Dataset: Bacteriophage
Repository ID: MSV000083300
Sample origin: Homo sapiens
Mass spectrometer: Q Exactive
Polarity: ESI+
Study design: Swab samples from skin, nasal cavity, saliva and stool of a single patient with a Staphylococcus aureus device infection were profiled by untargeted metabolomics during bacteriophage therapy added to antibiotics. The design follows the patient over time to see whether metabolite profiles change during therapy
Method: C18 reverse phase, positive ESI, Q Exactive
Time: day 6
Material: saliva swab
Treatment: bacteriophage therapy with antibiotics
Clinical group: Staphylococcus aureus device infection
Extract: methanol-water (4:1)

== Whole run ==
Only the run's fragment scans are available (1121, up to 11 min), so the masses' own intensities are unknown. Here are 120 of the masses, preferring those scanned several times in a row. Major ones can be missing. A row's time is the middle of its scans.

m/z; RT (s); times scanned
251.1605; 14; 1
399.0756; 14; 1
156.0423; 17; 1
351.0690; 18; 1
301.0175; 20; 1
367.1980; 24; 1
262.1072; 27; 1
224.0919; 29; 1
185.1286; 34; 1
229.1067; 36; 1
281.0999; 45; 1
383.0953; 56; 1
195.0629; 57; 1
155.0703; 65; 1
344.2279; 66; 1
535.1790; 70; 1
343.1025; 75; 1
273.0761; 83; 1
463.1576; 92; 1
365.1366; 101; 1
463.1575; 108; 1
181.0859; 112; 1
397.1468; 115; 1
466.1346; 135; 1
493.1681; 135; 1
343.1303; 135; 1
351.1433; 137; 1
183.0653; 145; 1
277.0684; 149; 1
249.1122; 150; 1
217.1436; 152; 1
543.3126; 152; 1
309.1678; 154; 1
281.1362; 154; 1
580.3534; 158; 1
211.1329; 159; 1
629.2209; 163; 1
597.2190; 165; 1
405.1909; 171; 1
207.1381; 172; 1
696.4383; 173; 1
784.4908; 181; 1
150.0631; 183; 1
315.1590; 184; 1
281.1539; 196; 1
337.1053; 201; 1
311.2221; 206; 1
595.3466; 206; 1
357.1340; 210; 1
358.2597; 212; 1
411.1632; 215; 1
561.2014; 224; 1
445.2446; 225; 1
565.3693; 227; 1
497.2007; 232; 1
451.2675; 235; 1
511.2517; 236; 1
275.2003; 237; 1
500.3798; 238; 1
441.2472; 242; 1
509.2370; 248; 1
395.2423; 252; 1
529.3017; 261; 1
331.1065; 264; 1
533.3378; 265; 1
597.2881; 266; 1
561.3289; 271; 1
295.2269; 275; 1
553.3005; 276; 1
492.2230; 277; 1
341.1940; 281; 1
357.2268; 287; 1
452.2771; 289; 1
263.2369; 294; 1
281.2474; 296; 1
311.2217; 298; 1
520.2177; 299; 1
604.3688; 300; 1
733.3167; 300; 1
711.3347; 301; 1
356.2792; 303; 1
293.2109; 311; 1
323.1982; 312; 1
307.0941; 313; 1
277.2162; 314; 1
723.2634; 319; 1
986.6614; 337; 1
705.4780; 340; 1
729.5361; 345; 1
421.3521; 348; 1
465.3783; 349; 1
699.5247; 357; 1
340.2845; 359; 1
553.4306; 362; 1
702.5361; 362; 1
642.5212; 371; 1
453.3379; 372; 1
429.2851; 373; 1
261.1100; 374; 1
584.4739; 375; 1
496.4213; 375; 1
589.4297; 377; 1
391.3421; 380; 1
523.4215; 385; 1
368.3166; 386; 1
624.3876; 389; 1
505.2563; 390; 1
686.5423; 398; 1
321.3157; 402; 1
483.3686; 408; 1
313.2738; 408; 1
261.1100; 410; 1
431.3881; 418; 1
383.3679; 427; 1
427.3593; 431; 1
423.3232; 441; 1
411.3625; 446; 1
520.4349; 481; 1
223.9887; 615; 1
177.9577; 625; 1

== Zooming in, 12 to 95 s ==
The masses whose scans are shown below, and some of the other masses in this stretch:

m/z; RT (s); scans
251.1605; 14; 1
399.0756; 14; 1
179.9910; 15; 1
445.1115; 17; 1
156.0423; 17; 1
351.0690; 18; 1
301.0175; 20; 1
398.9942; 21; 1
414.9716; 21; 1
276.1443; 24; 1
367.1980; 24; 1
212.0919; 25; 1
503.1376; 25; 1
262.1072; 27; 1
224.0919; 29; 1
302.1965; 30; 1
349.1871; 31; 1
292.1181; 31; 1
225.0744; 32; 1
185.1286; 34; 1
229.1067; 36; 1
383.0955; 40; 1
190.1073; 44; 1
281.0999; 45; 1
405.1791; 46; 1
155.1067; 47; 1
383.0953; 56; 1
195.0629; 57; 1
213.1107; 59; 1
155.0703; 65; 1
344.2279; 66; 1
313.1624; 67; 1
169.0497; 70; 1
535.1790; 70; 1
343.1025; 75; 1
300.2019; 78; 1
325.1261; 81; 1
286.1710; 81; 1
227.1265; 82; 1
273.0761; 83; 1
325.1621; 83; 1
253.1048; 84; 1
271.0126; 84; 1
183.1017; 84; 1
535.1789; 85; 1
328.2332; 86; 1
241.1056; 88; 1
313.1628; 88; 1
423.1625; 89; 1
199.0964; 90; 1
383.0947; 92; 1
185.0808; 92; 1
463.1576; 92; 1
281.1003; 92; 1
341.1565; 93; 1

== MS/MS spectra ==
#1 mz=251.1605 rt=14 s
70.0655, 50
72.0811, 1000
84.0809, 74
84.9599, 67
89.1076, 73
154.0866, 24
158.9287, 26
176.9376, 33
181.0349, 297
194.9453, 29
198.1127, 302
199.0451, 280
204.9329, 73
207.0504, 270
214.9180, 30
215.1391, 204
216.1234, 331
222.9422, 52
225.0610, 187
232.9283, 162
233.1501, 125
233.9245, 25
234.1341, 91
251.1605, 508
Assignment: C10H23N2O5+; most likely C10H22N2O5 as [M+H]+. No structure assigned. Confidence 0.98. Class: Organooxygen compounds.
Peak formulas, by exact mass: 70.0655: C4H8N+; 72.0811: C4H10N+; 84.0809: C5H10N+; 89.1076: C4H13N2+; 198.1127: C10H16NO3+ loss of 2 H2O + NH3; 215.1391: C10H19N2O3+ loss of 2 H2O; 216.1234: C10H18NO4+ loss of H2O + NH3; 233.1501: C10H21N2O4+ loss of H2O; 234.1341: C10H20NO5+ loss of NH3; 251.1605: C10H23N2O5+ (precursor)

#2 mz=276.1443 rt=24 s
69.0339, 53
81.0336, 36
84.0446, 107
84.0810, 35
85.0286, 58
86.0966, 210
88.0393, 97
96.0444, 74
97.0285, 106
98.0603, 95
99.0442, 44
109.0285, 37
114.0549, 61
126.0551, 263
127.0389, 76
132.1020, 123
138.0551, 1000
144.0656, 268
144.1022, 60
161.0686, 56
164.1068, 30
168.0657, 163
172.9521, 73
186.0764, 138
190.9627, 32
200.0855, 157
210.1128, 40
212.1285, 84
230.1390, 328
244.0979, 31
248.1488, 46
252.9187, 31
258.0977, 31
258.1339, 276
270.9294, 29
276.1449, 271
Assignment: The ion is C12H22NO6+. Confidence 1.00. Class: Carboxylic acids and derivatives.
Peak formulas, by exact mass: 69.0339: C4H5O+; 84.0446: C4H6NO+; 85.0286: C4H5O2+; 86.0966: C5H12N+; 88.0393: C3H6NO2+; 96.0444: C5H6NO+; 97.0285: C5H5O2+; 98.0603: C5H8NO+; 99.0442: C5H7O2+; 114.0549: C5H8NO2+; 126.0551: C6H8NO2+; 127.0389: C6H7O3+; 132.1020: C6H14NO2+; 138.0551: C7H8NO2+; 144.0656: C6H10NO3+; 144.1022: C7H14NO2+; 186.0764: C8H12NO4+ loss of C4H10O2; 212.1285: C11H18NO3+ loss of CH2O2 + H2O; 230.1390: C11H20NO4+ loss of CH2O2; 248.1488: C11H22NO5+ loss of CO; 258.1339: C12H20NO5+ loss of H2O; 276.1449: C12H22NO6+ (precursor)
Chance of each structure for C12H23NO7 [M+H-H2O]+: CC(C)CC(NC(C=O)C(O)C(O)C(O)CO)C(=O)O 24%; CC(C)CC(NCC(=O)C(O)C(O)C(O)CO)C(=O)O 6%; none of these 70%

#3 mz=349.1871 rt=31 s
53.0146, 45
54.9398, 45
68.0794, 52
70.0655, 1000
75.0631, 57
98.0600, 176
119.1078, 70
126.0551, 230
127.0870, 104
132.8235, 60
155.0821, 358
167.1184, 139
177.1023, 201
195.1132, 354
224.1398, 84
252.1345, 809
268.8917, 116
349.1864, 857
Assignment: C17H25N4O4+; most likely C17H24N4O4 as [M+H]+. No structure assigned. Confidence 0.95.
Peak formulas, by exact mass: 70.0655: C4H8N+; 98.0600: C5H8NO+; 126.0551: C6H8NO2+; 127.0870: C6H11N2O+; 155.0821: C7H11N2O2+; 167.1184: C9H15N2O+; 177.1023: C10H13N2O+; 195.1132: C10H15N2O2+; 224.1398: C11H18N3O2+; 252.1345: C12H18N3O3+ loss of C5H7NO; 349.1864: C17H25N4O4+ (precursor)
Chance of each structure: O=C1NCC(=O)N2CCCC2C(=O)N2CCCC2C(=O)N2CCCC12 as [M+H]+ (in silico) 14%; O=C(O)C1CCCN1C(=O)CNC(=O)C1CCCN1C(=O)C1CCCN1 as [M+H-H2O]+ (in silico) 4%; none of these 82%

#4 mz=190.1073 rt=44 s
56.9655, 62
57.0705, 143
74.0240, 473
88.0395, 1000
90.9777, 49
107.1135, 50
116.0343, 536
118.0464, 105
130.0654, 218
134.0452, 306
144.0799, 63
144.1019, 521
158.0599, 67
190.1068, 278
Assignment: The ion is C8H16NO4+. Confidence 1.00. Class: Carboxylic acids and derivatives.
Peak formulas, by exact mass: 57.0705: C4H9+; 74.0240: C2H4NO2+; 88.0395: C3H6NO2+; 116.0343: C4H6NO3+ loss of C4H10O; 134.0452: C4H8NO4+ loss of C4H8; 144.1019: C7H14NO2+ loss of CH2O2; 190.1068: C8H16NO4+ (precursor)

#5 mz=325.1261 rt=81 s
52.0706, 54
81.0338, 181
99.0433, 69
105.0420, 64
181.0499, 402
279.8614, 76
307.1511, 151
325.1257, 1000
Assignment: Ion formula probably C14H22NaO7+. Confidence 0.51.
Peak formulas, by exact mass: 81.0338: C5H5O+; 99.0433: C5H7O2+; 181.0499: C9H9O4+; 325.1257: C14H22NaO7+ (precursor)
Chance of each structure for C14H22O7 [M+Na]+: [(2S,4S,5R)-2,5-di(propanoyloxy)oxan-4-yl] propanoate, CCC(=O)OC1CC(OC(=O)CC)C(OC(=O)CC)CO1 12%; none of these 88%

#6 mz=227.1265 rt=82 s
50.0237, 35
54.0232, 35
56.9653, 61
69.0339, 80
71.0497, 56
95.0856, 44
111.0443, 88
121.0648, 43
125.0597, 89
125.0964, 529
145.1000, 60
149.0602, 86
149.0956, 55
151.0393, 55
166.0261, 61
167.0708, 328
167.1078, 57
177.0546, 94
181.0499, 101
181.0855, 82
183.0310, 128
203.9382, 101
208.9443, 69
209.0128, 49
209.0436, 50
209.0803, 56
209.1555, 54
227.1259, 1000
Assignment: Neutral losses: C2H6O to 181.0855. Fragments with one fitting formula: 167.0708 C9H11O3+, 125.0964 C8H13O+, 125.0597 C7H9O2+, 121.0648 C8H9O+, 111.0443 C6H7O2+, 95.0856 C7H11+, 71.0497 C4H7O+, 69.0339 C4H5O+.

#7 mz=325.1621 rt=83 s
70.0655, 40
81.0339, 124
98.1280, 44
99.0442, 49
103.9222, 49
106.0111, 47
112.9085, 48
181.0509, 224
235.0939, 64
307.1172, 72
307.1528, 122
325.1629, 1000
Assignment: Neutral losses: H2O to 307.1528. Fragments with one fitting formula: 99.0442 C5H7O2+, 81.0339 C5H5O+, 70.0655 C4H8N+.

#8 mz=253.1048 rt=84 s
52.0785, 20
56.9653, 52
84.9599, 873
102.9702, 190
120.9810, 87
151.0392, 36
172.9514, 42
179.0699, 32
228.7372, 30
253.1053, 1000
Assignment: Likely inorganic or metal-containing ion. Confidence 0.80.

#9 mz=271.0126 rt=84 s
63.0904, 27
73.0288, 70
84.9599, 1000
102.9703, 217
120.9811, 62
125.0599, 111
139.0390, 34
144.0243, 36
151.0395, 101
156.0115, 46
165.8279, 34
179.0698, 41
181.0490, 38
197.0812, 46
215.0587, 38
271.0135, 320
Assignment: Likely inorganic or metal-containing ion. Confidence 0.80.

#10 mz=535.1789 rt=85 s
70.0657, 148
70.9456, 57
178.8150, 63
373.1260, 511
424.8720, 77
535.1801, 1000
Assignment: Neutral losses: C6H10O5 to 373.1260. Fragments with one fitting formula: 70.0657 C4H8N+.

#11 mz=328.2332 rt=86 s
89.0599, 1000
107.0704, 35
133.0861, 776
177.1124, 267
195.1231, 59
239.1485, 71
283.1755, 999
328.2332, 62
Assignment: [M+NH4]+ of C14H30O7; best candidate, uncertain: CCOCCOCCOCCOCCOCCOCCO. Confidence 0.63. Class: Organooxygen compounds.
Peak formulas, by exact mass: 89.0599: C4H9O2+; 133.0861: C6H13O3+; 177.1124: C8H17O4+; 195.1231: C8H19O5+; 239.1485: C10H23O6+ loss of C4H11NO; 283.1755: C12H27O7+ loss of C2H7N; 328.2332: C14H34NO7+ (precursor)
Chance of each structure for C14H30O7 [M+NH4]+: CCOCCOCCOCCOCCOCCOCCO 63%; none of these 37%

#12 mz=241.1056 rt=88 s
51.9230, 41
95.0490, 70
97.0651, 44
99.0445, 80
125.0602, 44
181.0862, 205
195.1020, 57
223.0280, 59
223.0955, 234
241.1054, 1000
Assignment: Neutral losses: H2O to 223.0955. Fragments with one fitting formula: 99.0445 C5H7O2+, 97.0651 C6H9O+, 95.0490 C6H7O+.

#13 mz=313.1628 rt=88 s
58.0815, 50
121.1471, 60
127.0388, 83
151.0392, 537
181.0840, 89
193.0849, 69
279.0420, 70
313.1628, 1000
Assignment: Ion formula probably C14H26NaO6+. This scan alone may not settle the call. Confidence 0.71.
Peak formulas, by exact mass: 127.0388: C6H7O3+; 151.0392: C8H7O3+; 181.0840: C8H14NaO3+; 313.1628: C14H26NaO6+ (precursor)

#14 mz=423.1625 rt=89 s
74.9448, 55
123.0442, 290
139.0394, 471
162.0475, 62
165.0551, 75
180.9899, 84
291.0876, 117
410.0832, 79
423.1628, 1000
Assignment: Fragments with one fitting formula: 139.0394 C7H7O3+, 123.0442 C7H7O2+.

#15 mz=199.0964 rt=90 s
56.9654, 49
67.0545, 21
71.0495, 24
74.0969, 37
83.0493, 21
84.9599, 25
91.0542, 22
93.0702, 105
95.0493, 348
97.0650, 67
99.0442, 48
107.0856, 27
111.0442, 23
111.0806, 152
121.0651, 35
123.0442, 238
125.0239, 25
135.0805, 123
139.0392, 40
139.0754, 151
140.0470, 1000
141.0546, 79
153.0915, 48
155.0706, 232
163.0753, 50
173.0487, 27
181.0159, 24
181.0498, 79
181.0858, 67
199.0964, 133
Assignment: C10H15O4+; most likely C10H14O4 as [M+H]+. No structure assigned. This scan alone may not settle the call. Confidence 0.78.
Peak formulas, by exact mass: 93.0702: C7H9+; 95.0493: C6H7O+; 97.0650: C6H9O+; 99.0442: C5H7O2+; 111.0806: C7H11O+ loss of C3H4O3; 123.0442: C7H7O2+ loss of C3H8O2; 135.0805: C9H11O+ loss of CH2O2 + H2O; 139.0392: C7H7O3+ loss of C3H8O; 139.0754: C8H11O2+ loss of C2H4O2; 140.0470: C7H8O3+•; 141.0546: C7H9O3+ loss of C3H6O; 153.0915: C9H13O2+ loss of CH2O2; 155.0706: C8H11O3+ loss of C2H4O; 163.0753: C10H11O2+ loss of 2 H2O; 181.0858: C10H13O3+ loss of H2O; 199.0964: C10H15O4+ (precursor)

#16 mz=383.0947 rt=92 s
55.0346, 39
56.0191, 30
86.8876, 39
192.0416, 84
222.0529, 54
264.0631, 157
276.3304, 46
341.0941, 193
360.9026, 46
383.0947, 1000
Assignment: Ion formula probably C15H20NaO10+. This scan alone may not settle the call.

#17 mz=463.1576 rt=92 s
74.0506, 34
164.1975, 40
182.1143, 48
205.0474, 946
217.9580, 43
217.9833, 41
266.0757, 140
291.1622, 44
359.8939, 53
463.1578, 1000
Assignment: Ion formula probably C21H28NaO10+. Confidence 0.74.
Peak formulas, by exact mass: 205.0474: C9H10NaO4+; 266.0757: C11H15NaO6+•; 463.1578: C21H28NaO10+ (precursor)

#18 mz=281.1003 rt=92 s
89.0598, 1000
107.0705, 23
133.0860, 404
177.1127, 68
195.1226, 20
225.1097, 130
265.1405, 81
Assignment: Fragments with one fitting formula: 133.0860 C6H13O3+, 89.0598 C4H9O2+.

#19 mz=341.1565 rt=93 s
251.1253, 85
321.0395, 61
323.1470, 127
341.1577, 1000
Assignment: Ion formula probably C15H26NaO7+. Confidence 0.51.
Peak formulas, by exact mass: 251.1253: C12H20NaO4+ loss of C3H6O3; 323.1470: C15H24NaO6+ loss of H2O; 341.1577: C15H26NaO7+ (precursor)

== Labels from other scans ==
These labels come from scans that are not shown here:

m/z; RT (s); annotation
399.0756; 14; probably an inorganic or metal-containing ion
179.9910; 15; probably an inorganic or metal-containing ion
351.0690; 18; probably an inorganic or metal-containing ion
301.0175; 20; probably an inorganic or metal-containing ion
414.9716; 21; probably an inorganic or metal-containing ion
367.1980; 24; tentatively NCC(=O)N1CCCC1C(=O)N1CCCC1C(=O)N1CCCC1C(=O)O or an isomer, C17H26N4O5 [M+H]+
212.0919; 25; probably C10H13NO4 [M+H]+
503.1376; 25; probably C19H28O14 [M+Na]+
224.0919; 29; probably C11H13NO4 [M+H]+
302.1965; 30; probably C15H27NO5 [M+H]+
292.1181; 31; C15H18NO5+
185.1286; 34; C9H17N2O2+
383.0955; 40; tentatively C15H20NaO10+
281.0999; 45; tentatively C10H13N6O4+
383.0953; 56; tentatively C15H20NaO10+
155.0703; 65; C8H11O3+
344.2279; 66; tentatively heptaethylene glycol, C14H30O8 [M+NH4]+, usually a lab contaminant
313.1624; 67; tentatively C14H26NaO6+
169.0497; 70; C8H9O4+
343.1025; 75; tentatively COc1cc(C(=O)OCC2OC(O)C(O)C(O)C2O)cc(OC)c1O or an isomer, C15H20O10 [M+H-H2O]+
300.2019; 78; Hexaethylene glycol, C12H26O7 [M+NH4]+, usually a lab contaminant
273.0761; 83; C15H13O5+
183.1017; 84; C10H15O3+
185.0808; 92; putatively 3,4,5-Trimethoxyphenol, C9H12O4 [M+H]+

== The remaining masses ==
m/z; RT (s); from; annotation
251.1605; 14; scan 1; probably C10H22N2O5 [M+H]+
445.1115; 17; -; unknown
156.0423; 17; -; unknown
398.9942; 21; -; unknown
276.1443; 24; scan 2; C12H22NO6+
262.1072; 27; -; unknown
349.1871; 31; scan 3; probably C17H24N4O4 [M+H]+
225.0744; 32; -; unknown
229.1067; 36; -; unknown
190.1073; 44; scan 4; C8H16NO4+
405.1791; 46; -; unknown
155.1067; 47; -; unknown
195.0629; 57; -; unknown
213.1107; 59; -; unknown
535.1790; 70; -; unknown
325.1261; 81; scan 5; tentatively C14H22NaO7+
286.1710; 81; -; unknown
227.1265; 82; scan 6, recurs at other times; unknown (perhaps background, or a peak's tail)
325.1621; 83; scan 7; unknown
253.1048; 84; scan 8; probably an inorganic or metal-containing ion
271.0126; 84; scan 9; probably an inorganic or metal-containing ion
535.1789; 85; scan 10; unknown
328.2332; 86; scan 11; tentatively CCOCCOCCOCCOCCOCCOCCO, C14H30O7 [M+NH4]+, usually a lab contaminant
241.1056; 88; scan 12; unknown
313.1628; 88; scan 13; tentatively C14H26NaO6+
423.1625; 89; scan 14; unknown
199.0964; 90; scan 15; probably C10H14O4 [M+H]+
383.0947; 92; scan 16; tentatively C15H20NaO10+
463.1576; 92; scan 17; tentatively C21H28NaO10+
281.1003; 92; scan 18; unknown
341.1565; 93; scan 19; tentatively C15H26NaO7+